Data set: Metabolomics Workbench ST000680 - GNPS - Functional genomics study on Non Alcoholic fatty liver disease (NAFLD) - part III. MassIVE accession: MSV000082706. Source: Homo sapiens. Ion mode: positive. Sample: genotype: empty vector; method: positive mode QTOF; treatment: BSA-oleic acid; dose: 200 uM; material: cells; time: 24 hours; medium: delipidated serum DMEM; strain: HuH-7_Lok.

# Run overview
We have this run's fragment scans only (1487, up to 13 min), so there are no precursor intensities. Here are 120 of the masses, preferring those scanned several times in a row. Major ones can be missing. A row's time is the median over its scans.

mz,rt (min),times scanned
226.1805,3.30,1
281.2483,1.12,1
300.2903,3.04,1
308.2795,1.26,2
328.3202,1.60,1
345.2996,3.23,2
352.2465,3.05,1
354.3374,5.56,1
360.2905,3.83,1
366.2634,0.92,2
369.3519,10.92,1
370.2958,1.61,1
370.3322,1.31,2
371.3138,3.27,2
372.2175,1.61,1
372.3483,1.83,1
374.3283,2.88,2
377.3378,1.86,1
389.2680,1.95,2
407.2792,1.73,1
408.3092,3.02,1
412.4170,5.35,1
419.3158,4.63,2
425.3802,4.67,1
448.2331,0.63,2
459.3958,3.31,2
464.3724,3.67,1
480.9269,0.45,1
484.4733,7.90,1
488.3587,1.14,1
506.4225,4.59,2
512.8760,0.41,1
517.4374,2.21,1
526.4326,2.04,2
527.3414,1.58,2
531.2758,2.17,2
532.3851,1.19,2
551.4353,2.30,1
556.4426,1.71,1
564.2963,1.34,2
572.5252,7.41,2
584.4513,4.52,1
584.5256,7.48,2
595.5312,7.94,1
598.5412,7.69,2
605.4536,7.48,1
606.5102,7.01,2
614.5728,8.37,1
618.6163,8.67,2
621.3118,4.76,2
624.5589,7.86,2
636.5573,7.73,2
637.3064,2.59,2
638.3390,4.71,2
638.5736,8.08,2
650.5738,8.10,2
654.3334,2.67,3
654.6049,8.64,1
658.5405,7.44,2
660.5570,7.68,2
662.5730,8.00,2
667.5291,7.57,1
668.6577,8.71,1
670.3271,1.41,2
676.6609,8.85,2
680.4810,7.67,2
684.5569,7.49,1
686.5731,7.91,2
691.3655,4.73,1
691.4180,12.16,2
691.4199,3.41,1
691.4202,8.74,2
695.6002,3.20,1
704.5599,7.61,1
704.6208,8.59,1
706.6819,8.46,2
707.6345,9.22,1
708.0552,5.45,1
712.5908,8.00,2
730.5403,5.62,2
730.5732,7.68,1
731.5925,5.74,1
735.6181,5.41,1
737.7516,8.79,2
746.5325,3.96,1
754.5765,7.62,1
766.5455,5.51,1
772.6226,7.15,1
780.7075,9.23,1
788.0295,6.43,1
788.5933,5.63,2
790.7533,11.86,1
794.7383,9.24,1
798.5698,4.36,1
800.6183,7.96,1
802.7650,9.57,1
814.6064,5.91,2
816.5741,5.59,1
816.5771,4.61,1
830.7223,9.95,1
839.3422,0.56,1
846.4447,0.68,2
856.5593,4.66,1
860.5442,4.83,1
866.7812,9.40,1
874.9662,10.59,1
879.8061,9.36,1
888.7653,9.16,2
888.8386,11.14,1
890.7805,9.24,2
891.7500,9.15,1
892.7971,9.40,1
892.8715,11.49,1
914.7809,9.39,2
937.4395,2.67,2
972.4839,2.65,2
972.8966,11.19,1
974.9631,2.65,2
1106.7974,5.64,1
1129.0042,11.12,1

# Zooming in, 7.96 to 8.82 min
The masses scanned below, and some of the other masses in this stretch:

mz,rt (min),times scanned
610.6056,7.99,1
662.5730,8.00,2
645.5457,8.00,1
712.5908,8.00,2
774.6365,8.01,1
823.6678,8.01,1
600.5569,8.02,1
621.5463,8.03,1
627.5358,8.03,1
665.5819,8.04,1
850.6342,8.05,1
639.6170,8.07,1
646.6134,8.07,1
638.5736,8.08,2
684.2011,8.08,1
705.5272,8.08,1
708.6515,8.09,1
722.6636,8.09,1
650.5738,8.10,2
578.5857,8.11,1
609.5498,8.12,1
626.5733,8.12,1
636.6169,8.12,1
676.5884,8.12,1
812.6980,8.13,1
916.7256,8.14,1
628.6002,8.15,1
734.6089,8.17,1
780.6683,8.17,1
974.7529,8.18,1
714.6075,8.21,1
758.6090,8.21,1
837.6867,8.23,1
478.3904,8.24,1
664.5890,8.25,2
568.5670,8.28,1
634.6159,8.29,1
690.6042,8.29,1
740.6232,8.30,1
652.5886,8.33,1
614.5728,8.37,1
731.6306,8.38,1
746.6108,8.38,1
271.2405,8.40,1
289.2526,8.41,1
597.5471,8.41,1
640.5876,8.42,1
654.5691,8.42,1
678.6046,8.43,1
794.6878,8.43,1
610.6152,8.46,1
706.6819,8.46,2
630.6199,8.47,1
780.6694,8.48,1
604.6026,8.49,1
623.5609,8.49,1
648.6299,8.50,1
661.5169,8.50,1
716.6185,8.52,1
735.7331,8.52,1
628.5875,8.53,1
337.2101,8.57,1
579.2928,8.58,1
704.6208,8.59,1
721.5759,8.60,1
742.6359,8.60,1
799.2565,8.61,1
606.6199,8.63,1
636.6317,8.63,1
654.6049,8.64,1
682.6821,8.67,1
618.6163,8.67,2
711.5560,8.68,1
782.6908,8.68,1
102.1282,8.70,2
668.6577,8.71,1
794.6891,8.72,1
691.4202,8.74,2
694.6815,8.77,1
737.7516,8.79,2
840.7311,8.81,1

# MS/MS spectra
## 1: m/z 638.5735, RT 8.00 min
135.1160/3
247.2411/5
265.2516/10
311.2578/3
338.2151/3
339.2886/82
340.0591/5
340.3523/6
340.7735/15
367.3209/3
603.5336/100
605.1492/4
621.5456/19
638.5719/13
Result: [M+NH4]+ of DG 18:1_18:1, C39H72O5 (rule-based lipid annotation).

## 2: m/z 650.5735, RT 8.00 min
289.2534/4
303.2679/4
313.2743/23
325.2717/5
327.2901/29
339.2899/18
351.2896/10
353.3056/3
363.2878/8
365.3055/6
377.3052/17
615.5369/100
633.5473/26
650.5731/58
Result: Fragments are those of a diacylglycerol. Mass fits DG 37:3, C40H72O5, as [M+NH4]+.

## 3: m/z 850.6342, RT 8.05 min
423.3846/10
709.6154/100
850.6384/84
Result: Fragments are those of a phosphatidylethanolamine. Mass fits PE 44:5, C49H88NO8P, as [M+H]+. Only the total of carbons and double bonds is known.

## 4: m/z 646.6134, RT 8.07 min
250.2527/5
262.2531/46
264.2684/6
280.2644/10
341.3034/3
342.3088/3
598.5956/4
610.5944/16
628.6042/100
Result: C42H80NO3+; most likely C42H79NO3 as [M+H]+. No structure assigned. (p = 0.99) Class: Sphingolipids.

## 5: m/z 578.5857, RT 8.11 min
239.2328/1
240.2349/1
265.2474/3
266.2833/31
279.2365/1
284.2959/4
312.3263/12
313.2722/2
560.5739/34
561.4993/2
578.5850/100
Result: The ion is C38H76NO2+. (p = 1.00)

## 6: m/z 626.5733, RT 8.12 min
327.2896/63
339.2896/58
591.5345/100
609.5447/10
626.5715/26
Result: diacylglycerol; DG 17:0_18:1; C38H72O5; [M+NH4]+.

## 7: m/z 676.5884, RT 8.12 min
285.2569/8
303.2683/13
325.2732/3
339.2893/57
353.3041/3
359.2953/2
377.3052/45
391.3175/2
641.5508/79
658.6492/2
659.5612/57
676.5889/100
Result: [M+NH4]+ of DG 18:1_21:3, C42H74O5 (rule-based lipid annotation). Double-bond positions are not determined.

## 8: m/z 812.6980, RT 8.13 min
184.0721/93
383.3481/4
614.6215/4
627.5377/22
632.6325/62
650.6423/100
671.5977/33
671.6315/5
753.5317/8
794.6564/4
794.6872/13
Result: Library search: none. No formula scored well. Neutral losses: H2O to 794.6872, C6H10O5 to 650.6423, C6H12O6 to 632.6325.

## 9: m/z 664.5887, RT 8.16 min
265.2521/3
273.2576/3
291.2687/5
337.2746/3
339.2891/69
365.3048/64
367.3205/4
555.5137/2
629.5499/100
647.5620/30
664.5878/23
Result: [M+NH4]+ of DG 18:1_20:2, C41H74O5 (rule-based lipid annotation). Chain lengths come from the fragments; sn-positions and double-bond positions are open.

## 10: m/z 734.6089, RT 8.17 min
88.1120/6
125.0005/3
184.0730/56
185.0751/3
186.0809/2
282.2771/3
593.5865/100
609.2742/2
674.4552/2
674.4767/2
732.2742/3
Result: The ion is C41H85NO7P+. (p = 1.00) Class: Glycerophospholipids.

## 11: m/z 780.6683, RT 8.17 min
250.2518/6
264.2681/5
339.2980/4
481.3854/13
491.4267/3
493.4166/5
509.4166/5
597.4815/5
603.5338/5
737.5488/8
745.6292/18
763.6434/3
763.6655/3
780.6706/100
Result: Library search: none. No formula scored well. Neutral losses: NH3 to 763.6434, H2O + NH3 to 745.6292.

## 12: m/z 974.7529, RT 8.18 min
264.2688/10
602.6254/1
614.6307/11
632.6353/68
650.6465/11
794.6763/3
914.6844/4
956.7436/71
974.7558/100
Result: C54H104NO13+; most likely C54H103NO13 as [M+H]+. No structure assigned. (p = 1.00) Class: Sphingolipids.

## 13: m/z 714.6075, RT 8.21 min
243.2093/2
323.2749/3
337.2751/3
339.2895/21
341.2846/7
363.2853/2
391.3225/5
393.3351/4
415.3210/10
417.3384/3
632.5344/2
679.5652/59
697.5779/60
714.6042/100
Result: The fragments point to diacylglycerol: DG 18:1_24:5, C45H76O5, [M+NH4]+.

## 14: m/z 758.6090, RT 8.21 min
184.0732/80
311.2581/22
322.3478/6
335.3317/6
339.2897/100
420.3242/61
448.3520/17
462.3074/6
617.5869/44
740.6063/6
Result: The ion is C43H85NO7P+. (p = 0.99) Class: Glycerophospholipids.

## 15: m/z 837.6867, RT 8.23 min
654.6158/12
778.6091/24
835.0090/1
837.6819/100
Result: Lipid SM 42:1;O2 (C47H95N2O6P, [M+Na]+); chains and positions are not fixed. (p = 0.94)

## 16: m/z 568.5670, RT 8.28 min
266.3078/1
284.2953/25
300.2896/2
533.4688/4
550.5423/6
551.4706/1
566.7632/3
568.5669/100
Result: Tentatively the lipid Cer 36:0;O2 (C36H73NO3, [M+H]+). (p = 0.58)

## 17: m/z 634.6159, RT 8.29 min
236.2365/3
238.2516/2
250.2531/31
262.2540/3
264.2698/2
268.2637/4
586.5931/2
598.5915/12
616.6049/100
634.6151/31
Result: C41H80NO3+; most likely C41H79NO3 as [M+H]+. No structure assigned. (p = 0.97)

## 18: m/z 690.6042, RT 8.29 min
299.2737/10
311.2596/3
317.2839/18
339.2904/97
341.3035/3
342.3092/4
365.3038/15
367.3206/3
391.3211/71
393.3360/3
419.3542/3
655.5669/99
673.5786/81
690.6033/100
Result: The fragments point to diacylglycerol: DG 18:1_22:3, C43H76O5, [M+NH4]+.

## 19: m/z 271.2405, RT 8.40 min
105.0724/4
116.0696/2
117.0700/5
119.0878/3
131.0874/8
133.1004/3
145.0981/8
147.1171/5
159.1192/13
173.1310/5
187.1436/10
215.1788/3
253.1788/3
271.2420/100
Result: Tentative composition C20H31+. Another ion of the same compound would help confirm this.

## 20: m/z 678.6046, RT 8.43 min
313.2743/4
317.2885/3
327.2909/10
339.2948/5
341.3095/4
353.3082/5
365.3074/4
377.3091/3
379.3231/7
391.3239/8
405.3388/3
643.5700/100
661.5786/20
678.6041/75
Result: Tentative composition C42H80NO5+. A better scan would help confirm this.

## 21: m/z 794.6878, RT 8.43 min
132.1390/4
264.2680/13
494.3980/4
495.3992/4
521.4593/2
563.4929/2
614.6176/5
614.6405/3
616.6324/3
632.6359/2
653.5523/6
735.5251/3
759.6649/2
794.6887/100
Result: Probably HexCer 42:1;O2, C48H93NO8, as [M+H-H2O]+.

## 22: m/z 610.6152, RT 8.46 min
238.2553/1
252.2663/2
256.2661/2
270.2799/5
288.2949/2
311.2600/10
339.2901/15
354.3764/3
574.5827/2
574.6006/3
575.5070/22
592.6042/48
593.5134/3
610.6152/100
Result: Tentatively the lipid Cer 39:0;O2 (C39H79NO3, [M+H]+). (p = 0.92)

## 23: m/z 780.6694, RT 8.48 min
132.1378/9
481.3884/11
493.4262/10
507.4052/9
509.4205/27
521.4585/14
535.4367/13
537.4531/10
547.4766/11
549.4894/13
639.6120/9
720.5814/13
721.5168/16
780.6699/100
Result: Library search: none. No formula scored well. Small ions: 132.1378 C7H18NO+.

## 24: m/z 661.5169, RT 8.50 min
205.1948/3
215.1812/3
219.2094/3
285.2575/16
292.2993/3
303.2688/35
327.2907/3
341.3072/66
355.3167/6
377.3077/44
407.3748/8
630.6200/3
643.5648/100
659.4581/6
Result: The ion is C39H74KO5+. Another ion of the same compound would help confirm this.

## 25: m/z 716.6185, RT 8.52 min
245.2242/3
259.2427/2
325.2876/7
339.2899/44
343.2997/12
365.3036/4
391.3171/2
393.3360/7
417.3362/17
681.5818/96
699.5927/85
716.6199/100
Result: diacylglycerol; DG 18:1_24:4; C45H78O5; [M+NH4]+.

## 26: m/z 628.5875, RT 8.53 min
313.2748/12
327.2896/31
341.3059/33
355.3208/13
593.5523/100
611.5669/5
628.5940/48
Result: [M+NH4]+ of DG 35:0, C38H74O5 (rule-based lipid annotation).

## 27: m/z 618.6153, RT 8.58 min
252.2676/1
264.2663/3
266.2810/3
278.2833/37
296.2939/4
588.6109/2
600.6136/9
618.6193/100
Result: C41H80NO2+; most likely C41H81NO3 as [M+H-H2O]+. No structure assigned. (p = 1.00) Class: Sphingolipids.

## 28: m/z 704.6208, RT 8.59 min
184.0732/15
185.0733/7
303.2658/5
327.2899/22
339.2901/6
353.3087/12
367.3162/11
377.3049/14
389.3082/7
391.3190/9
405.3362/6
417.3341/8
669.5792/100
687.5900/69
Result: [M+NH4]+ of DG 41:4, C44H78O5 (rule-based lipid annotation).

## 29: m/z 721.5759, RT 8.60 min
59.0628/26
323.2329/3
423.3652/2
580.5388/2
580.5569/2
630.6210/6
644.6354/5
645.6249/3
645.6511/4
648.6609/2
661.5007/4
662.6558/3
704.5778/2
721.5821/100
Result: Appears at about the same time as scan 25, and the two masses fit one molecule, C45H78O5, as [M+NH4]+ there and [M+Na]+ here. Going by this scan only: Tentative composition C47H77O5+. Another ion of the same compound would help confirm this.

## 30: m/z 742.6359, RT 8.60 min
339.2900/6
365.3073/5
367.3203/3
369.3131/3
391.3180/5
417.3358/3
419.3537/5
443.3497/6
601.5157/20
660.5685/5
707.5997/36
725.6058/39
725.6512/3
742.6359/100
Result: Tentative composition C47H84NO5+.

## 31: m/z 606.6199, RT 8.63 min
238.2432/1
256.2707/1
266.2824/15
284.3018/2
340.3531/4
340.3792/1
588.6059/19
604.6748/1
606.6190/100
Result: Tentative composition C40H80NO2+. Another ion of the same compound would help confirm this.

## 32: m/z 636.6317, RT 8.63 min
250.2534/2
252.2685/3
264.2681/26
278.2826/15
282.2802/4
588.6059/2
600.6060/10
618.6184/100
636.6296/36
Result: Appears at about the same time as scan 27, and the two masses fit one molecule, C41H81NO3, as [M+H-H2O]+ there and [M+H]+ here. So this ion is probably C41H82NO3+.

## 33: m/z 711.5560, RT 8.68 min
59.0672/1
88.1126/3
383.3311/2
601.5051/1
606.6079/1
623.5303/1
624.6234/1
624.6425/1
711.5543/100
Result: Tentative composition C43H76NaO6+. Another ion of the same compound would help confirm this.

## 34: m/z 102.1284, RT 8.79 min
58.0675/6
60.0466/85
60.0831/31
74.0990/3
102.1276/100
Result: Tentative composition C6H16N+. Some main peaks are unassigned, so the spectrum may be mixed.

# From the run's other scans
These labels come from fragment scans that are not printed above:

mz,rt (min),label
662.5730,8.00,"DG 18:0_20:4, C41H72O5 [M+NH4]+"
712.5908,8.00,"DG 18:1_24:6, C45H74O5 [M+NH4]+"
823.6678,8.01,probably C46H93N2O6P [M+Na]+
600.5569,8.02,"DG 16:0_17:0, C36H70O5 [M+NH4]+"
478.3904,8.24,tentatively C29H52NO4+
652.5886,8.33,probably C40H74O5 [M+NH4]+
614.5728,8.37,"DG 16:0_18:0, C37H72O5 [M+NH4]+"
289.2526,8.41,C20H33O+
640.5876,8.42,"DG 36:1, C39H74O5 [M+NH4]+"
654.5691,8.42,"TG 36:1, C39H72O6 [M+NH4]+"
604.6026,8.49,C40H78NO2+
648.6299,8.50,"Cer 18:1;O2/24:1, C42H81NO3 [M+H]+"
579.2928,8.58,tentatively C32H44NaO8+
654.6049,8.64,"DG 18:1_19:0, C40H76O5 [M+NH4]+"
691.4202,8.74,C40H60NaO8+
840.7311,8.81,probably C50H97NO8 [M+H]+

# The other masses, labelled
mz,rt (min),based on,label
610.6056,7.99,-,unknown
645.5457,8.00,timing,probably [M+H]+ of the molecule that gives 662.5730 (DG 18:0_20:4)
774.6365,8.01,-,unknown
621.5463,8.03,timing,probably [M+H]+ of the molecule that gives 638.5736 (DG 18:1_18:1)
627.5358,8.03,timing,probably [M+H-H2O]+ of the molecule that gives 662.5730 (DG 18:0_20:4)
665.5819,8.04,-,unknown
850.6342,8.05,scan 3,"PE 44:5, C49H88NO8P [M+H]+"
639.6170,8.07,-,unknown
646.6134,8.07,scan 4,probably C42H79NO3 [M+H]+
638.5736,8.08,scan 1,"DG 18:1_18:1, C39H72O5 [M+NH4]+"
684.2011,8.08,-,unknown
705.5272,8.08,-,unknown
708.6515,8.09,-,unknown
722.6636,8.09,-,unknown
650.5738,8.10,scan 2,"DG 37:3, C40H72O5 [M+NH4]+"
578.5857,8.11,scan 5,C38H76NO2+
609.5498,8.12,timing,probably [M+H]+ of the molecule that gives 626.5733 (DG 17:0_18:1)
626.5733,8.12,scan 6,"DG 17:0_18:1, C38H72O5 [M+NH4]+"
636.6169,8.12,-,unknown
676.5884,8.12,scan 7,"DG 18:1_21:3, C42H74O5 [M+NH4]+"
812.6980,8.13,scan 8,unknown
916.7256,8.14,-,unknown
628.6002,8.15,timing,probably [M+H-H2O]+ of the molecule that gives 646.6134 (C42H79NO3)
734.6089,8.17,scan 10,C41H85NO7P+
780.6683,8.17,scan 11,unknown
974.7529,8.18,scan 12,probably C54H103NO13 [M+H]+
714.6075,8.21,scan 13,"DG 18:1_24:5, C45H76O5 [M+NH4]+"
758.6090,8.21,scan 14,C43H85NO7P+
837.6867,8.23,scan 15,"SM 42:1;O2, C47H95N2O6P [M+Na]+"
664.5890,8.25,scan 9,"DG 18:1_20:2, C41H74O5 [M+NH4]+"
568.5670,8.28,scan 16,"tentatively Cer 36:0;O2, C36H73NO3 [M+H]+"
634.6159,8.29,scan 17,probably C41H79NO3 [M+H]+
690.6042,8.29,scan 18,"DG 18:1_22:3, C43H76O5 [M+NH4]+"
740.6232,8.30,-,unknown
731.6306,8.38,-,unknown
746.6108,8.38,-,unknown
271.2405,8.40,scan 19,tentatively C20H31+
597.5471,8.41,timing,probably [M+H]+ of the molecule that gives 614.5728 (DG 16:0_18:0)
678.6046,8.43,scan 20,tentatively C42H80NO5+
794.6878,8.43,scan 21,"likely HexCer 42:1;O2, C48H93NO8 [M+H-H2O]+"
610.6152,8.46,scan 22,"tentatively Cer 39:0;O2, C39H79NO3 [M+H]+"
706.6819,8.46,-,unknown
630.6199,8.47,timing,probably [M+H-H2O]+ of the molecule that gives 648.6299 (Cer 18:1;O2/24:1)
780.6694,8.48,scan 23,unknown
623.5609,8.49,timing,probably [M+H]+ of the molecule that gives 640.5876 (DG 36:1)
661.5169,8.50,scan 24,probably C39H74KO5+
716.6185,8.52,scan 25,"DG 18:1_24:4, C45H78O5 [M+NH4]+"
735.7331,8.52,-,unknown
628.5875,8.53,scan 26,"DG 35:0, C38H74O5 [M+NH4]+"
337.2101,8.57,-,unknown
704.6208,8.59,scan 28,"DG 41:4, C44H78O5 [M+NH4]+"
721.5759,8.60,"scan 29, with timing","tentatively C47H77O5+, though it may just be [M+Na]+ of the molecule that gives 716.6185 (DG 18:1_24:4)"
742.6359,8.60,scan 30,tentatively C47H84NO5+
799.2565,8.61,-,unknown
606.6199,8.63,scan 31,tentatively C40H80NO2+
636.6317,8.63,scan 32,C41H82NO3+
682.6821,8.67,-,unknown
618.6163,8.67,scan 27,probably C41H81NO3 [M+H-H2O]+
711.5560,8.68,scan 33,tentatively C43H76NaO6+
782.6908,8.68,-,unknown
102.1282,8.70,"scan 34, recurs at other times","tentatively C6H16N+ (the spectrum may be mixed) (perhaps background, or a peak's tail)"
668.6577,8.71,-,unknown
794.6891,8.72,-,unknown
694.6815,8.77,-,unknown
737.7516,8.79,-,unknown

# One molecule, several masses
- At 8.00 min, 3 masses probably come from one molecule, DG 18:0_20:4 (C41H72O5): 662.5730 [M+NH4]+, 645.5457 [M+H]+ and 627.5358 [M+H-H2O]+.
- At 8.07 min, 2 masses probably come from one molecule, C42H79NO3: 646.6134 [M+H]+ and 628.6002 [M+H-H2O]+.
- At 8.08 min, 2 masses probably come from one molecule, DG 18:1_18:1 (C39H72O5): 638.5736 [M+NH4]+ and 621.5463 [M+H]+.
- At 8.12 min, 2 masses probably come from one molecule, DG 17:0_18:1 (C38H72O5): 626.5733 [M+NH4]+ and 609.5498 [M+H]+.
- At 8.37 min, 2 masses probably come from one molecule, DG 16:0_18:0 (C37H72O5): 614.5728 [M+NH4]+ and 597.5471 [M+H]+.
- At 8.42 min, 2 masses probably come from one molecule, DG 36:1 (C39H74O5): 640.5876 [M+NH4]+ and 623.5609 [M+H]+.
- At 8.50 min, 2 masses probably come from one molecule, Cer 18:1;O2/24:1 (C42H81NO3): 648.6299 [M+H]+ and 630.6199 [M+H-H2O]+.